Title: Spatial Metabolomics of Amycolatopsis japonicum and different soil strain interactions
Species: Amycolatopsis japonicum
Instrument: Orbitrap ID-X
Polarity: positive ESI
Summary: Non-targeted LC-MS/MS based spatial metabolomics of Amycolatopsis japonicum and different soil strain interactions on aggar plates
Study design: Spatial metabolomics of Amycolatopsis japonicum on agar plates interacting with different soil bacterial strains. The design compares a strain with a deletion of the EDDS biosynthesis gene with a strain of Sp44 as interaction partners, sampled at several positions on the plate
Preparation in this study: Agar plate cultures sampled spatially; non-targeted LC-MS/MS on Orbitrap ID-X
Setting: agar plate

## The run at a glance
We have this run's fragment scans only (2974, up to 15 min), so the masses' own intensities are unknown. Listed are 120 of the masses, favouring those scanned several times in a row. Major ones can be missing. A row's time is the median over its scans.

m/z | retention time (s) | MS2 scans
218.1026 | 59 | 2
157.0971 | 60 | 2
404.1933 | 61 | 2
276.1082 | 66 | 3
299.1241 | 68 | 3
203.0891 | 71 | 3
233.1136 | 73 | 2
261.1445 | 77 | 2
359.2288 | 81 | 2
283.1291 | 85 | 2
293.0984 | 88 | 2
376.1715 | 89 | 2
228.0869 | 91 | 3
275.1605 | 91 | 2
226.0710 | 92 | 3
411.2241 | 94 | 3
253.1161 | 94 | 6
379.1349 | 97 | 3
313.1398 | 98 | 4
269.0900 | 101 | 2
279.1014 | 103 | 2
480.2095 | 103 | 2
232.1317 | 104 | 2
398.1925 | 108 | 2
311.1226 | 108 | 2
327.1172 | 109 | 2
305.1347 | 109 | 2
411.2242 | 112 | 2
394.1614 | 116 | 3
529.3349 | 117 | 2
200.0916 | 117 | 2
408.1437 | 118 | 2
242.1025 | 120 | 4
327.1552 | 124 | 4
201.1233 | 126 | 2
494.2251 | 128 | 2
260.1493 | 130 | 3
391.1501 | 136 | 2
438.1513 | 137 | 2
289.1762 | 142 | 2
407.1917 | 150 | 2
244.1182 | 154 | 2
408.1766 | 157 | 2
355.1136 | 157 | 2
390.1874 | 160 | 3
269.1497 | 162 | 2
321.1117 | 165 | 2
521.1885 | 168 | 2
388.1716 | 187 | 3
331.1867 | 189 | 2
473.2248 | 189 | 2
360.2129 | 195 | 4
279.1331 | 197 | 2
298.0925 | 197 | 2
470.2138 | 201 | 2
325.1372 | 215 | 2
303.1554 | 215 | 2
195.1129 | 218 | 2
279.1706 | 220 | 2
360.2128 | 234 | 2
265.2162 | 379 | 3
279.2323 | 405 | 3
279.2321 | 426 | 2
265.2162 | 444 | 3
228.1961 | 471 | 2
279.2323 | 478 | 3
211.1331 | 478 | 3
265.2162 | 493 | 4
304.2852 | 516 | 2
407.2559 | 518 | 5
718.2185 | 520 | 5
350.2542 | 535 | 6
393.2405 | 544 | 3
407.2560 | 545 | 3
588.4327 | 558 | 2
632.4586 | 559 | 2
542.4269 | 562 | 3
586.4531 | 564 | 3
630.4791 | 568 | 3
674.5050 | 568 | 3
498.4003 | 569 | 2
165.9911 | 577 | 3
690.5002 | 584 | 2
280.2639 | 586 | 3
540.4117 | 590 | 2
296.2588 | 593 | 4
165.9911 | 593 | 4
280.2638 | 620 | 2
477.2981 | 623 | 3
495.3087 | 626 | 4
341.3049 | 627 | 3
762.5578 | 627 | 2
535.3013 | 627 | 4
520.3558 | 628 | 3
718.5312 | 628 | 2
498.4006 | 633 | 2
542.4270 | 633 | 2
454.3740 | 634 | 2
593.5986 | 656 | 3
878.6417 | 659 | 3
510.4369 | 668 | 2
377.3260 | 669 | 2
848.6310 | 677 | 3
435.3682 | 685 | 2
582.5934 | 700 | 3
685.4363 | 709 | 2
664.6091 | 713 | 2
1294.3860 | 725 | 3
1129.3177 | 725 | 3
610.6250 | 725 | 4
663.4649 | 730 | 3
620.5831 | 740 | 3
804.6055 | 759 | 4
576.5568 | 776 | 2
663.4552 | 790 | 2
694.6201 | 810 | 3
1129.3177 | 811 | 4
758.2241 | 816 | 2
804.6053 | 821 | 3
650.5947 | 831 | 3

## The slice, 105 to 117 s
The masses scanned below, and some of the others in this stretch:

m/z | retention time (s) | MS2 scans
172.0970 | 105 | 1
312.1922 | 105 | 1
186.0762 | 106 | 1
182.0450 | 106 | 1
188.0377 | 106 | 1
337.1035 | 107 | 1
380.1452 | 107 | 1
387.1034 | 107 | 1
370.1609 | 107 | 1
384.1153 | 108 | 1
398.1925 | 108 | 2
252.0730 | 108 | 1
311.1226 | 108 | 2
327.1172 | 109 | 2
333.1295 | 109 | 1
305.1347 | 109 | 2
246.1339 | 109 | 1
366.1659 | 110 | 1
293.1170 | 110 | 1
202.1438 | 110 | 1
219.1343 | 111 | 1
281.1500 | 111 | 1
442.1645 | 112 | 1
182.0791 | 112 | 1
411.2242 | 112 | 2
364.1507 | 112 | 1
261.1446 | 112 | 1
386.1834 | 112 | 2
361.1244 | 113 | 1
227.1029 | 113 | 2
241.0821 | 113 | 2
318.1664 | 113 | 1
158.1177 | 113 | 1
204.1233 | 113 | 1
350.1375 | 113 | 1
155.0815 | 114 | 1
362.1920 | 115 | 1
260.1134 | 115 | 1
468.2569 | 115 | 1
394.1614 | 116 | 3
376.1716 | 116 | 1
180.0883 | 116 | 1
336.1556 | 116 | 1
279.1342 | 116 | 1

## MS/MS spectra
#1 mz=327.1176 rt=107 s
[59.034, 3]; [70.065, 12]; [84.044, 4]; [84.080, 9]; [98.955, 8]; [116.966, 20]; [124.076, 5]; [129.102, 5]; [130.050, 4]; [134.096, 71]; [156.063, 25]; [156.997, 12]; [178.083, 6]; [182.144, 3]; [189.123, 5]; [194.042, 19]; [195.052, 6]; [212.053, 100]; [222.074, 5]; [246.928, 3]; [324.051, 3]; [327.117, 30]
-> Ion formula probably C12H20N2NaO7+.
Peak formulas, by exact mass: 327.117: precursor; 222.074: C9H13NNaO4+; 212.053: C7H11NNaO5+; 194.042: C7H9NNaO4+; 189.123: C8H17N2O3+; 178.083: C8H13NNaO2+; 156.063: C5H11NNaO3+; 134.096: C9H12N+; 129.102: C6H13N2O+; 124.076: C7H10NO+; 84.080: C5H10N+; 84.044: C4H6NO+; 70.065: C4H8N+

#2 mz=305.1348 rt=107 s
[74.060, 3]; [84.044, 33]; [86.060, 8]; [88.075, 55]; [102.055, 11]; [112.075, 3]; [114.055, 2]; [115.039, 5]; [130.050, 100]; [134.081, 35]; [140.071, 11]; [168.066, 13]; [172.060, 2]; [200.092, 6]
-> Ion C12H21N2O7+, likely [M+H]+ of C12H20N2O7; structure open. Class: Carboxylic acids and derivatives.
Peak formulas, by exact mass: 200.092: C9H14NO4+; 168.066: C8H10NO3+; 140.071: C7H10NO2+; 134.081: C5H12NO3+; 130.050: C5H8NO3+; 115.039: C5H7O3+; 102.055: C4H8NO2+; 88.075: C4H10NO+; 86.060: C4H8NO+; 84.044: C4H6NO+

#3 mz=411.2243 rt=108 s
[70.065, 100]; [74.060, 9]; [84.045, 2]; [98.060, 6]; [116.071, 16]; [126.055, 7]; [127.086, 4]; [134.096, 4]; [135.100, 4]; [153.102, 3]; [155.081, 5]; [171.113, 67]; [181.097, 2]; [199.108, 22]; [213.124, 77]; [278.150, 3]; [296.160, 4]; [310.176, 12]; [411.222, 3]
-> Ion C19H31N4O6+, likely [M+H]+ of C19H30N4O6; structure open.
Structure candidates for C19H30N4O6 [M+H]+, most likely first: CC(O)C(N)C(=O)N1CCCC1C(=O)N1CCCC1C(=O)N1CCCC1C(=O)O (in silico) (22%); other (78%)
Peak formulas, by exact mass: 411.222: precursor; 310.176: C15H24N3O4+; 296.160: C14H22N3O4+; 213.124: C10H17N2O3+; 199.108: C9H15N2O3+; 171.113: C8H15N2O2+; 155.081: C7H11N2O2+; 134.096: C9H12N+; 127.086: C6H11N2O+; 126.055: C6H8NO2+; 116.071: C5H10NO2+; 98.060: C5H8NO+; 74.060: C3H8NO+; 70.065: C4H8N+

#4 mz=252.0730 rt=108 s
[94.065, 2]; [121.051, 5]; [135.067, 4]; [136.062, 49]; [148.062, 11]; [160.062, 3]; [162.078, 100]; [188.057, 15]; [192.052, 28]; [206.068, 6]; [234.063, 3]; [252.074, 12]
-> Ion formula C9H10N5O4+; adduct and structure open.
Peak formulas, by exact mass: 252.074: precursor; 192.052: C7H6N5O2+ loss of C2H4O2; 188.057: C8H6N5O+ loss of CH2O2 + H2O; 162.078: C7H8N5+ loss of C2H2O4; 148.062: C6H6N5+; 136.062: C5H6N5+; 121.051: C5H5N4+

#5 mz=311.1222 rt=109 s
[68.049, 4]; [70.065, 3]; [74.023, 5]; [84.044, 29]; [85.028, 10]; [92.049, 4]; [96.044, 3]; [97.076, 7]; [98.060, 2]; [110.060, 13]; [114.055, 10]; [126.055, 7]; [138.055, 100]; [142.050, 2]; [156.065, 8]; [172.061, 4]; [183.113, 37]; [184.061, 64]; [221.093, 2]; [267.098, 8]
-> Ion C12H20N2NaO6+, likely [M+Na]+ of C12H20N2O6; structure open. A better scan would help confirm this.
Structure candidates for C12H20N2O6 [M+Na]+, most likely first: 6-acetamido-2-(3-carboxypropanoylamino)hexanoic acid, CC(=O)NCCCCC(NC(=O)CCC(=O)O)C(=O)O (in silico) (15%); other (85%)
Peak formulas, by exact mass: 184.061: C8H10NO4+; 183.113: C9H15N2O2+; 156.065: C7H10NO3+; 138.055: C7H8NO2+; 126.055: C6H8NO2+; 114.055: C5H8NO2+; 110.060: C6H8NO+; 97.076: C5H9N2+; 85.028: C4H5O2+; 84.044: C4H6NO+; 74.023: C2H4NO2+; 68.049: C4H6N+

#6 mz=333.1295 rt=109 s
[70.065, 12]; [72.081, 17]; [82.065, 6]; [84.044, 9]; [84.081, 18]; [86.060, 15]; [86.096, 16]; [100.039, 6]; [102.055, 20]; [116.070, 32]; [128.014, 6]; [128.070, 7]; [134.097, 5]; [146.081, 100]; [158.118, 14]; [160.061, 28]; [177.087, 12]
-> Ion formula probably C13H21N2O8+. This ion alone may not settle the call.
Peak formulas, by exact mass: 177.087: C6H13N2O4+; 160.061: C6H10NO4+; 158.118: C8H16NO2+; 146.081: C6H12NO3+; 134.097: C9H12N+; 128.070: C6H10NO2+; 116.070: C5H10NO2+; 102.055: C4H8NO2+; 100.039: C4H6NO2+; 86.096: C5H12N+; 86.060: C4H8NO+; 84.081: C5H10N+; 84.044: C4H6NO+; 82.065: C5H8N+; 72.081: C4H10N+; 70.065: C4H8N+

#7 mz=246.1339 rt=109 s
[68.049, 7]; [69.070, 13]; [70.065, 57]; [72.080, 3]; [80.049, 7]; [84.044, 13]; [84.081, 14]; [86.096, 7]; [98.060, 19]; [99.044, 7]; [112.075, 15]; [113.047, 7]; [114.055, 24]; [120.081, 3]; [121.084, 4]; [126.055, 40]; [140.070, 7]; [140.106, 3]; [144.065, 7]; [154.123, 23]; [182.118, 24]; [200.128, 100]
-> Ion C11H20NO5+, likely [M+H]+ of C11H19NO5; structure open. Class: Carboxylic acids and derivatives.
Peak formulas, by exact mass: 200.128: C10H18NO3+ loss of CH2O2; 182.118: C10H16NO2+ loss of CH2O2 + H2O; 154.123: C9H16NO+ loss of C2H4O4; 144.065: C6H10NO3+; 140.070: C7H10NO2+; 126.055: C6H8NO2+; 114.055: C5H8NO2+; 112.075: C6H10NO+; 99.044: C5H7O2+; 98.060: C5H8NO+; 86.096: C5H12N+; 84.081: C5H10N+; 84.044: C4H6NO+; 80.049: C5H6N+; 70.065: C4H8N+; 69.070: C5H9+; 68.049: C4H6N+

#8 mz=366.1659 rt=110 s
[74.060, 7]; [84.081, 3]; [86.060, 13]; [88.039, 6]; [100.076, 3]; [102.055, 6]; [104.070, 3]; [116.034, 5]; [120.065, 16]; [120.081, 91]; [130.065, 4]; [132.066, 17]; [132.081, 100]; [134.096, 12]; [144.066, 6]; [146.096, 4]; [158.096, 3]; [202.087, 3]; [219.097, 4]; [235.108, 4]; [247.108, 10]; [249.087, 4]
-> Candidate ion formulas, none certain: C17H24N3O6+, score 0.72. The first would be C17H23N3O6 as [M+H]+. If C17H24N3O6+: assigned ions: 249.087 C12H13N2O4+, 247.108 C13H15N2O3+, 219.097 C8H15N2O5+, 144.066 C6H10NO3+, 134.096 C9H12N+, 132.081 C9H10N+, 132.066 C5H10NO3+, 120.081 C8H10N+, 120.065 C4H10NO3+, 116.034 C4H6NO3+, 102.055 C4H8NO2+, 88.039 C3H6NO2+, 86.060 C4H8NO+, 74.060 C3H8NO+.

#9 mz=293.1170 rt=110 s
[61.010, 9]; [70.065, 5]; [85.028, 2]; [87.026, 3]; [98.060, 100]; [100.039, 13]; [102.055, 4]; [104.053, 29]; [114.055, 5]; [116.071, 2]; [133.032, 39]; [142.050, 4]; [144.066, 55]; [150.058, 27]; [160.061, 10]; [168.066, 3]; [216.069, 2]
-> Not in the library, but it fragments like gamma-Glutamylmethionine (CSCCC(N=C(O)CCC(N)C(=O)O)C(=O)O) offset by +14.0157 = +CH2. Ion C11H21N2O5S+, neutral C11H20N2O5S. Probably one more CH2 (methylated form or homolog); the site is not known. The scaffold is a hypothesis.
Peak formulas, by exact mass: 216.069: C9H14NO3S+ loss of C2H7NO2; 168.066: C8H10NO3+; 150.058: C5H12NO2S+; 144.066: C6H10NO3+; 133.032: C5H9O2S+; 116.071: C5H10NO2+; 104.053: C4H10NS+; 102.055: C4H8NO2+; 98.060: C5H8NO+; 87.026: C4H7S+; 85.028: C4H5O2+; 70.065: C4H8N+; 61.010: C2H5S+

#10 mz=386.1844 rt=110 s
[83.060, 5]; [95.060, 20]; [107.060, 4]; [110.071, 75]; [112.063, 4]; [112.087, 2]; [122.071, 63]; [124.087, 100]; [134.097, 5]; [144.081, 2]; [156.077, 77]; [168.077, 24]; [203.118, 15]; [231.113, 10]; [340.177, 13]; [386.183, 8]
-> Ion formula probably C19H24N5O4+.
Peak formulas, by exact mass: 386.183: precursor; 340.177: C18H22N5O2+ loss of CH2O2; 231.113: C13H15N2O2+; 203.118: C12H15N2O+; 168.077: C7H10N3O2+; 156.077: C6H10N3O2+; 134.097: C9H12N+; 124.087: C6H10N3+; 122.071: C6H8N3+; 110.071: C5H8N3+; 107.060: C6H7N2+; 95.060: C5H7N2+; 83.060: C4H7N2+

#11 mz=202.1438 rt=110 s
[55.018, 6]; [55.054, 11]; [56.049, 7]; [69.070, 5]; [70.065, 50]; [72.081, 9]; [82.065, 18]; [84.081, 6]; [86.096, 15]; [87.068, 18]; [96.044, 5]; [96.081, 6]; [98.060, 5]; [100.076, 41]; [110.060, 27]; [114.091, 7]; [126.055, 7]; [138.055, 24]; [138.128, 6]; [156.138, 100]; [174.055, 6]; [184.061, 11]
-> Ion C10H20NO3+, likely [M+H]+ of C10H19NO3; structure open.
Structure candidates for C10H19NO3 [M+H]+, most likely first: CC(=O)C(C)NC(CC(C)C)C(=O)O (in silico) (11%); 3-hydroxy-2-[methyl(pent-1-enyl)amino]butanoic acid, CCCC=CN(C)C(C(=O)O)C(C)O (4%); 4-methyl-2-(2-oxobutylamino)pentanoic acid, CCC(=O)CNC(CC(C)C)C(=O)O (4%); other (81%)
Peak formulas, by exact mass: 156.138: C9H18NO+ loss of CH2O2; 138.128: C9H16N+ loss of CH2O2 + H2O; 114.091: C6H12NO+ loss of C4H8O2; 110.060: C6H8NO+; 100.076: C5H10NO+; 98.060: C5H8NO+; 96.081: C6H10N+; 96.044: C5H6NO+; 86.096: C5H12N+; 84.081: C5H10N+; 82.065: C5H8N+; 72.081: C4H10N+; 70.065: C4H8N+; 69.070: C5H9+; 56.049: C3H6N+; 55.054: C4H7+; 55.018: C3H3O+

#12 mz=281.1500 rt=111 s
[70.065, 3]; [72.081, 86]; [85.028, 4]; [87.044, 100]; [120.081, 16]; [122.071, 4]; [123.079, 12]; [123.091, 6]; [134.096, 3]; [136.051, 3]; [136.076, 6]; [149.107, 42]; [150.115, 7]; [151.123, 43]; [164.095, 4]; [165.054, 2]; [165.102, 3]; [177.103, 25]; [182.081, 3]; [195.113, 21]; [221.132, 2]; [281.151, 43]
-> Tentatively Val-Tyr, CC(C)C(N)C(=O)NC(Cc1ccc(O)cc1)C(=O)O or a related isomer (C14H20N2O4, [M+H]+). A better scan would help confirm this.
Peak formulas, by exact mass: 281.151: precursor; 195.113: C10H15N2O2+ loss of C4H6O2; 177.103: C10H13N2O+; 151.123: C9H15N2+; 149.107: C9H13N2+; 136.076: C8H10NO+; 123.091: C7H11N2+; 120.081: C8H10N+; 87.044: C4H7O2+; 85.028: C4H5O2+; 72.081: C4H10N+

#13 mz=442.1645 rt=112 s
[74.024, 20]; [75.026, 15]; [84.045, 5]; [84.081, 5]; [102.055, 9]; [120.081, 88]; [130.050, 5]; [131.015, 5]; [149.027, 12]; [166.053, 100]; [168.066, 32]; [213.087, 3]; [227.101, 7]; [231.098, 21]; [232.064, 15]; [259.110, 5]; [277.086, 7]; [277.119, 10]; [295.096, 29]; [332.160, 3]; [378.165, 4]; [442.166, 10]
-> Ion C19H28N3O7S+, likely [M+H]+ of C19H27N3O7S; structure open.
Peak formulas, by exact mass: 442.166: precursor; 378.165: C18H24N3O6+ loss of CH4OS; 259.110: C11H19N2O3S+; 232.064: C9H14NO4S+; 231.098: C9H15N2O5+; 168.066: C8H10NO3+; 166.053: C5H12NO3S+; 149.027: C5H9O3S+; 131.015: C5H7O2S+; 130.050: C5H8NO3+; 120.081: C8H10N+; 102.055: C4H8NO2+; 84.081: C5H10N+; 84.045: C4H6NO+; 75.026: C3H7S+; 74.024: C2H4NO2+

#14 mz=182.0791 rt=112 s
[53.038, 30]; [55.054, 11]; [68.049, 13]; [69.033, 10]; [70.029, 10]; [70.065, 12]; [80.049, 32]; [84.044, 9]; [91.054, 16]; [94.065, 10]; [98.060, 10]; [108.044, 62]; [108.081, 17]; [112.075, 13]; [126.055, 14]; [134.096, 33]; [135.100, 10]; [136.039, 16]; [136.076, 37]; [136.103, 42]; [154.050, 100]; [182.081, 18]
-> Ion C9H12NO3+, likely [M+H]+ of C9H11NO3; structure open.
Peak formulas, by exact mass: 182.081: precursor; 154.050: C7H8NO3+ loss of C2H4; 136.076: C8H10NO+ loss of CH2O2; 136.039: C7H6NO2+ loss of C2H6O; 126.055: C6H8NO2+ loss of C3H4O; 112.075: C6H10NO+ loss of C3H2O2; 108.081: C7H10N+ loss of C2H2O3; 108.044: C6H6NO+ loss of C3H6O2; 98.060: C5H8NO+ loss of C4H4O2; 94.065: C6H8N+ loss of C3H4O3; 91.054: C7H7+ loss of C2H5NO3; 84.044: C4H6NO+ loss of C5H6O2; 80.049: C5H6N+; 70.065: C4H8N+; 70.029: C3H4NO+; 69.033: C4H5O+; 68.049: C4H6N+; 55.054: C4H7+; 53.038: C4H5+

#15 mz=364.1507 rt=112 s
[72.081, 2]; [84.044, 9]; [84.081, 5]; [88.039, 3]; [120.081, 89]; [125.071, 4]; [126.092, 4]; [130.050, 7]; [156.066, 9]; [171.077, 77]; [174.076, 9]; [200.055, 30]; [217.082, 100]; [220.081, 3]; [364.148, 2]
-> Ion C17H22N3O6+, likely [M+H]+ of C17H21N3O6; structure open.
Structure candidates for C17H21N3O6 [M+H]+, most likely first: COC(=O)C=CC(=O)NCC(NC(=O)C(N)Cc1ccccc1)C(=O)O (12%); NC(Cc1ccccc1)C(=O)NC(CN1C(=O)CCC1C(=O)O)C(=O)O (in silico) (3%); C=C(NC(=O)C(N)Cc1ccccc1)C(=O)NC(CCC(=O)O)C(=O)O (in silico) (3%); other (82%)
Peak formulas, by exact mass: 364.148: precursor; 217.082: C8H13N2O5+; 200.055: C8H10NO5+; 174.076: C7H12NO4+; 171.077: C7H11N2O3+; 156.066: C7H10NO3+; 130.050: C5H8NO3+; 126.092: C7H12NO+; 120.081: C8H10N+; 84.081: C5H10N+; 84.044: C4H6NO+

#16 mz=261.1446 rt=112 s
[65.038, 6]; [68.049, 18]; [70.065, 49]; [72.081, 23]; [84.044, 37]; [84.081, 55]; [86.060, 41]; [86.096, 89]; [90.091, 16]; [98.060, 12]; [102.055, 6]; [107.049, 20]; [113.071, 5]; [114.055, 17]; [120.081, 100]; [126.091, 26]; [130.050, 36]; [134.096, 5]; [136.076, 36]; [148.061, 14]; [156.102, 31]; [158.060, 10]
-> Ion C11H21N2O5+, likely [M+H]+ of C11H20N2O5; structure open.
Peak formulas, by exact mass: 158.060: C10H8NO+; 156.102: C8H14NO2+; 148.061: C5H10NO4+; 136.076: C8H10NO+; 134.096: C9H12N+; 130.050: C5H8NO3+; 126.091: C7H12NO+; 120.081: C8H10N+; 114.055: C5H8NO2+; 113.071: C5H9N2O+; 107.049: C7H7O+; 102.055: C4H8NO2+; 98.060: C5H8NO+; 90.091: C4H12NO+; 86.096: C5H12N+; 86.060: C4H8NO+; 84.081: C5H10N+; 84.044: C4H6NO+; 72.081: C4H10N+; 70.065: C4H8N+; 68.049: C4H6N+; 65.038: C5H5+

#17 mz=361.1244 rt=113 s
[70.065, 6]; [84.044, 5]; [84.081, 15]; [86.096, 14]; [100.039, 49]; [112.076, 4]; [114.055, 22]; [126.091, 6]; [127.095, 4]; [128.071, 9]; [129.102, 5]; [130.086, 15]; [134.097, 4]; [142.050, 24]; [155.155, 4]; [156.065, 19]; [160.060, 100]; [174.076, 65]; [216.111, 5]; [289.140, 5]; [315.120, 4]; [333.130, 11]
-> Ion formula probably C14H21N2O9+. This ion alone may not settle the call.
Peak formulas, by exact mass: 333.130: C13H21N2O8+ loss of CO; 289.140: C12H21N2O6+ loss of C2O3; 174.076: C7H12NO4+; 160.060: C6H10NO4+; 156.065: C7H10NO3+; 142.050: C6H8NO3+; 134.097: C9H12N+; 130.086: C6H12NO2+; 129.102: C6H13N2O+; 128.071: C6H10NO2+; 126.091: C7H12NO+; 114.055: C5H8NO2+; 112.076: C6H10NO+; 100.039: C4H6NO2+; 86.096: C5H12N+; 84.081: C5H10N+; 84.044: C4H6NO+; 70.065: C4H8N+

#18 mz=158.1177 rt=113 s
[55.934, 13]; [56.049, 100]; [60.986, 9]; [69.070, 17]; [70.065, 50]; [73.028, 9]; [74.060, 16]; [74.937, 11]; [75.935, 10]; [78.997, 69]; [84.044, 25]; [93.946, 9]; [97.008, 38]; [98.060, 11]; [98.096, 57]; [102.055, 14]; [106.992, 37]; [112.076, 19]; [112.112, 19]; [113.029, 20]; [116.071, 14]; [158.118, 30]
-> Ion formula C8H16NO2+; adduct and structure open.
Peak formulas, by exact mass: 158.118: precursor; 116.071: C5H10NO2+ loss of C3H6; 112.112: C7H14N+ loss of CH2O2; 112.076: C6H10NO+ loss of C2H6O; 102.055: C4H8NO2+ loss of C4H8; 98.096: C6H12N+ loss of C2H4O2; 98.060: C5H8NO+ loss of C3H8O; 84.044: C4H6NO+ loss of C4H10O; 74.060: C3H8NO+ loss of C5H8O; 73.028: C3H5O2+ loss of C5H11N; 70.065: C4H8N+ loss of C4H8O2; 69.070: C5H9+ loss of C3H7NO2; 56.049: C3H6N+

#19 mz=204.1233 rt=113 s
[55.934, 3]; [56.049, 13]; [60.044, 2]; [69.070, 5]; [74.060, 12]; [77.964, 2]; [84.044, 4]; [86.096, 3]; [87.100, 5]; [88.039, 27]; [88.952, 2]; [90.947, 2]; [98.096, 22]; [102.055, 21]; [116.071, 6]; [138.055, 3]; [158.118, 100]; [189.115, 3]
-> Ion formula C9H18NO4+; adduct and structure open.
Peak formulas, by exact mass: 158.118: C8H16NO2+ loss of CH2O2; 116.071: C5H10NO2+ loss of C4H8O2; 102.055: C4H8NO2+; 98.096: C6H12N+; 88.039: C3H6NO2+; 84.044: C4H6NO+; 74.060: C3H8NO+; 69.070: C5H9+; 56.049: C3H6N+

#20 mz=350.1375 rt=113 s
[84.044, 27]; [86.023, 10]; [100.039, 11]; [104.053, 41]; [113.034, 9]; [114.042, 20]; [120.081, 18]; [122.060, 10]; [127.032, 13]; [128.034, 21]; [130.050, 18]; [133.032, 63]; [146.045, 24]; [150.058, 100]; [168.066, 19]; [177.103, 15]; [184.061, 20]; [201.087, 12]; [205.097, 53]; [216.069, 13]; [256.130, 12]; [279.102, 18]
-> Ion C13H24N3O6S+, likely [M+H]+ of C13H23N3O6S; structure open.
Structure candidates for C13H23N3O6S [M+H]+, most likely first: CSCCC(NC(=O)CCC(NC(=O)C(C)N)C(=O)O)C(=O)O (in silico) (22%); other (78%)
Peak formulas, by exact mass: 279.102: C10H19N2O5S+ loss of C3H5NO; 256.130: C11H18N3O4+ loss of C2H6O2S; 216.069: C9H14NO3S+; 205.097: C11H13N2O2+; 201.087: C8H13N2O4+; 184.061: C8H10NO4+; 177.103: C10H13N2O+; 168.066: C8H10NO3+; 150.058: C5H12NO2S+; 146.045: C5H8NO4+; 133.032: C5H9O2S+; 130.050: C5H8NO3+; 128.034: C5H6NO3+; 127.032: C5H7N2S+; 122.060: C7H8NO+; 120.081: C8H10N+; 113.034: C4H5N2O2+; 104.053: C4H10NS+; 100.039: C4H6NO2+; 86.023: C3H4NO2+; 84.044: C4H6NO+

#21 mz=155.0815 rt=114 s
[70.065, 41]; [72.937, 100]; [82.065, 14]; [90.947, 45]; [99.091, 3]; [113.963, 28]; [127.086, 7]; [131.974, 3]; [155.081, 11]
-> Ion formula probably C7H11N2O2+. Much of the strong signal is not assigned to this ion.

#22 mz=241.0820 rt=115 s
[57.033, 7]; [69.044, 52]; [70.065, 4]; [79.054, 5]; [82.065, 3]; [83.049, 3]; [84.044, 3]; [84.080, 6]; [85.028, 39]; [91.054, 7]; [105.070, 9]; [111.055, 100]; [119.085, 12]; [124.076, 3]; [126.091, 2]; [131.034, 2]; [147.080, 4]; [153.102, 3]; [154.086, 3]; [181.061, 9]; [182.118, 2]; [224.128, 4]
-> Ion formula C10H13N2O5+; adduct and structure open. May be an in-source fragment.
Peak formulas, by exact mass: 181.061: C8H9N2O3+ loss of C2H4O2; 119.085: C9H11+; 111.055: C5H7N2O+; 105.070: C8H9+; 91.054: C7H7+; 85.028: C4H5O2+; 84.080: C5H10N+; 79.054: C6H7+; 70.065: C4H8N+; 69.044: C3H5N2+; 57.033: C3H5O+

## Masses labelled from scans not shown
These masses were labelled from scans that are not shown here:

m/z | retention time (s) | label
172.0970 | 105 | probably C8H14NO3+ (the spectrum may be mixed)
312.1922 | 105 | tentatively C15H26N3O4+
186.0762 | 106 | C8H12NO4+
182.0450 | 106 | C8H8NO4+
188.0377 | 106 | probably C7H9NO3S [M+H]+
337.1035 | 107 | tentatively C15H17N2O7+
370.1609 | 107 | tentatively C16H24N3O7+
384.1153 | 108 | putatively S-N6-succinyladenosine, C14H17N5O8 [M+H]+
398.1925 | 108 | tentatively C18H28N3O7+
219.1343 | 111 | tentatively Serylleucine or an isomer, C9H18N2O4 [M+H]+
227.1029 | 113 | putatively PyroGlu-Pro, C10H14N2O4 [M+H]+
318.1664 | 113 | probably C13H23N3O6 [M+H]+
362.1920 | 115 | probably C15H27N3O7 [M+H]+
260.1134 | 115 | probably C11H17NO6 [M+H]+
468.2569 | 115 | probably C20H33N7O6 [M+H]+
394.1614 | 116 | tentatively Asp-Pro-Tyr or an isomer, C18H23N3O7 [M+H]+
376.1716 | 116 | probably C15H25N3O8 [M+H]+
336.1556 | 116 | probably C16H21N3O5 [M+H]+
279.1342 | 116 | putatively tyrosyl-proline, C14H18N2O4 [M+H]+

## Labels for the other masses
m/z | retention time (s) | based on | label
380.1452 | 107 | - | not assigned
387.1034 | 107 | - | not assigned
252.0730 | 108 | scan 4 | C9H10N5O4+
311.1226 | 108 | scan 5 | probably C12H20N2O6 [M+Na]+
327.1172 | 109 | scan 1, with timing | probably [M+Na]+ of the molecule that gives 305.1347 (C12H20N2O7)
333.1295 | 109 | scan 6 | tentatively C13H21N2O8+
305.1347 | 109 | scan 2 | probably C12H20N2O7 [M+H]+
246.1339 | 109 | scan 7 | probably C11H19NO5 [M+H]+
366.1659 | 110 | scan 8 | not assigned
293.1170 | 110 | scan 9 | C11H21N2O5S+
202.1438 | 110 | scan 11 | probably C10H19NO3 [M+H]+
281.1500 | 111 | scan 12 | tentatively Val-Tyr or an isomer, C14H20N2O4 [M+H]+
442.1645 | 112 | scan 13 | probably C19H27N3O7S [M+H]+
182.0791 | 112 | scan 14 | probably C9H11NO3 [M+H]+
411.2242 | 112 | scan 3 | probably C19H30N4O6 [M+H]+
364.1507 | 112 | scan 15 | probably C17H21N3O6 [M+H]+
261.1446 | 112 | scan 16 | probably C11H20N2O5 [M+H]+
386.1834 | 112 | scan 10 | tentatively C19H24N5O4+
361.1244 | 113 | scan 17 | tentatively C14H21N2O9+
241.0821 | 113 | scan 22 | C10H13N2O5+
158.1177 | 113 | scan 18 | C8H16NO2+
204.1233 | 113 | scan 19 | C9H18NO4+
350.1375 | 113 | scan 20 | probably C13H23N3O6S [M+H]+
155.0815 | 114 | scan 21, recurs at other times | tentatively C7H11N2O2+ (the spectrum may be mixed) (perhaps background, or a peak's tail)
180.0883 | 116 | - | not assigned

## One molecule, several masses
- At 109 s, 2 masses probably come from one molecule, C12H20N2O7: 305.1347 [M+H]+ and 327.1172 [M+Na]+.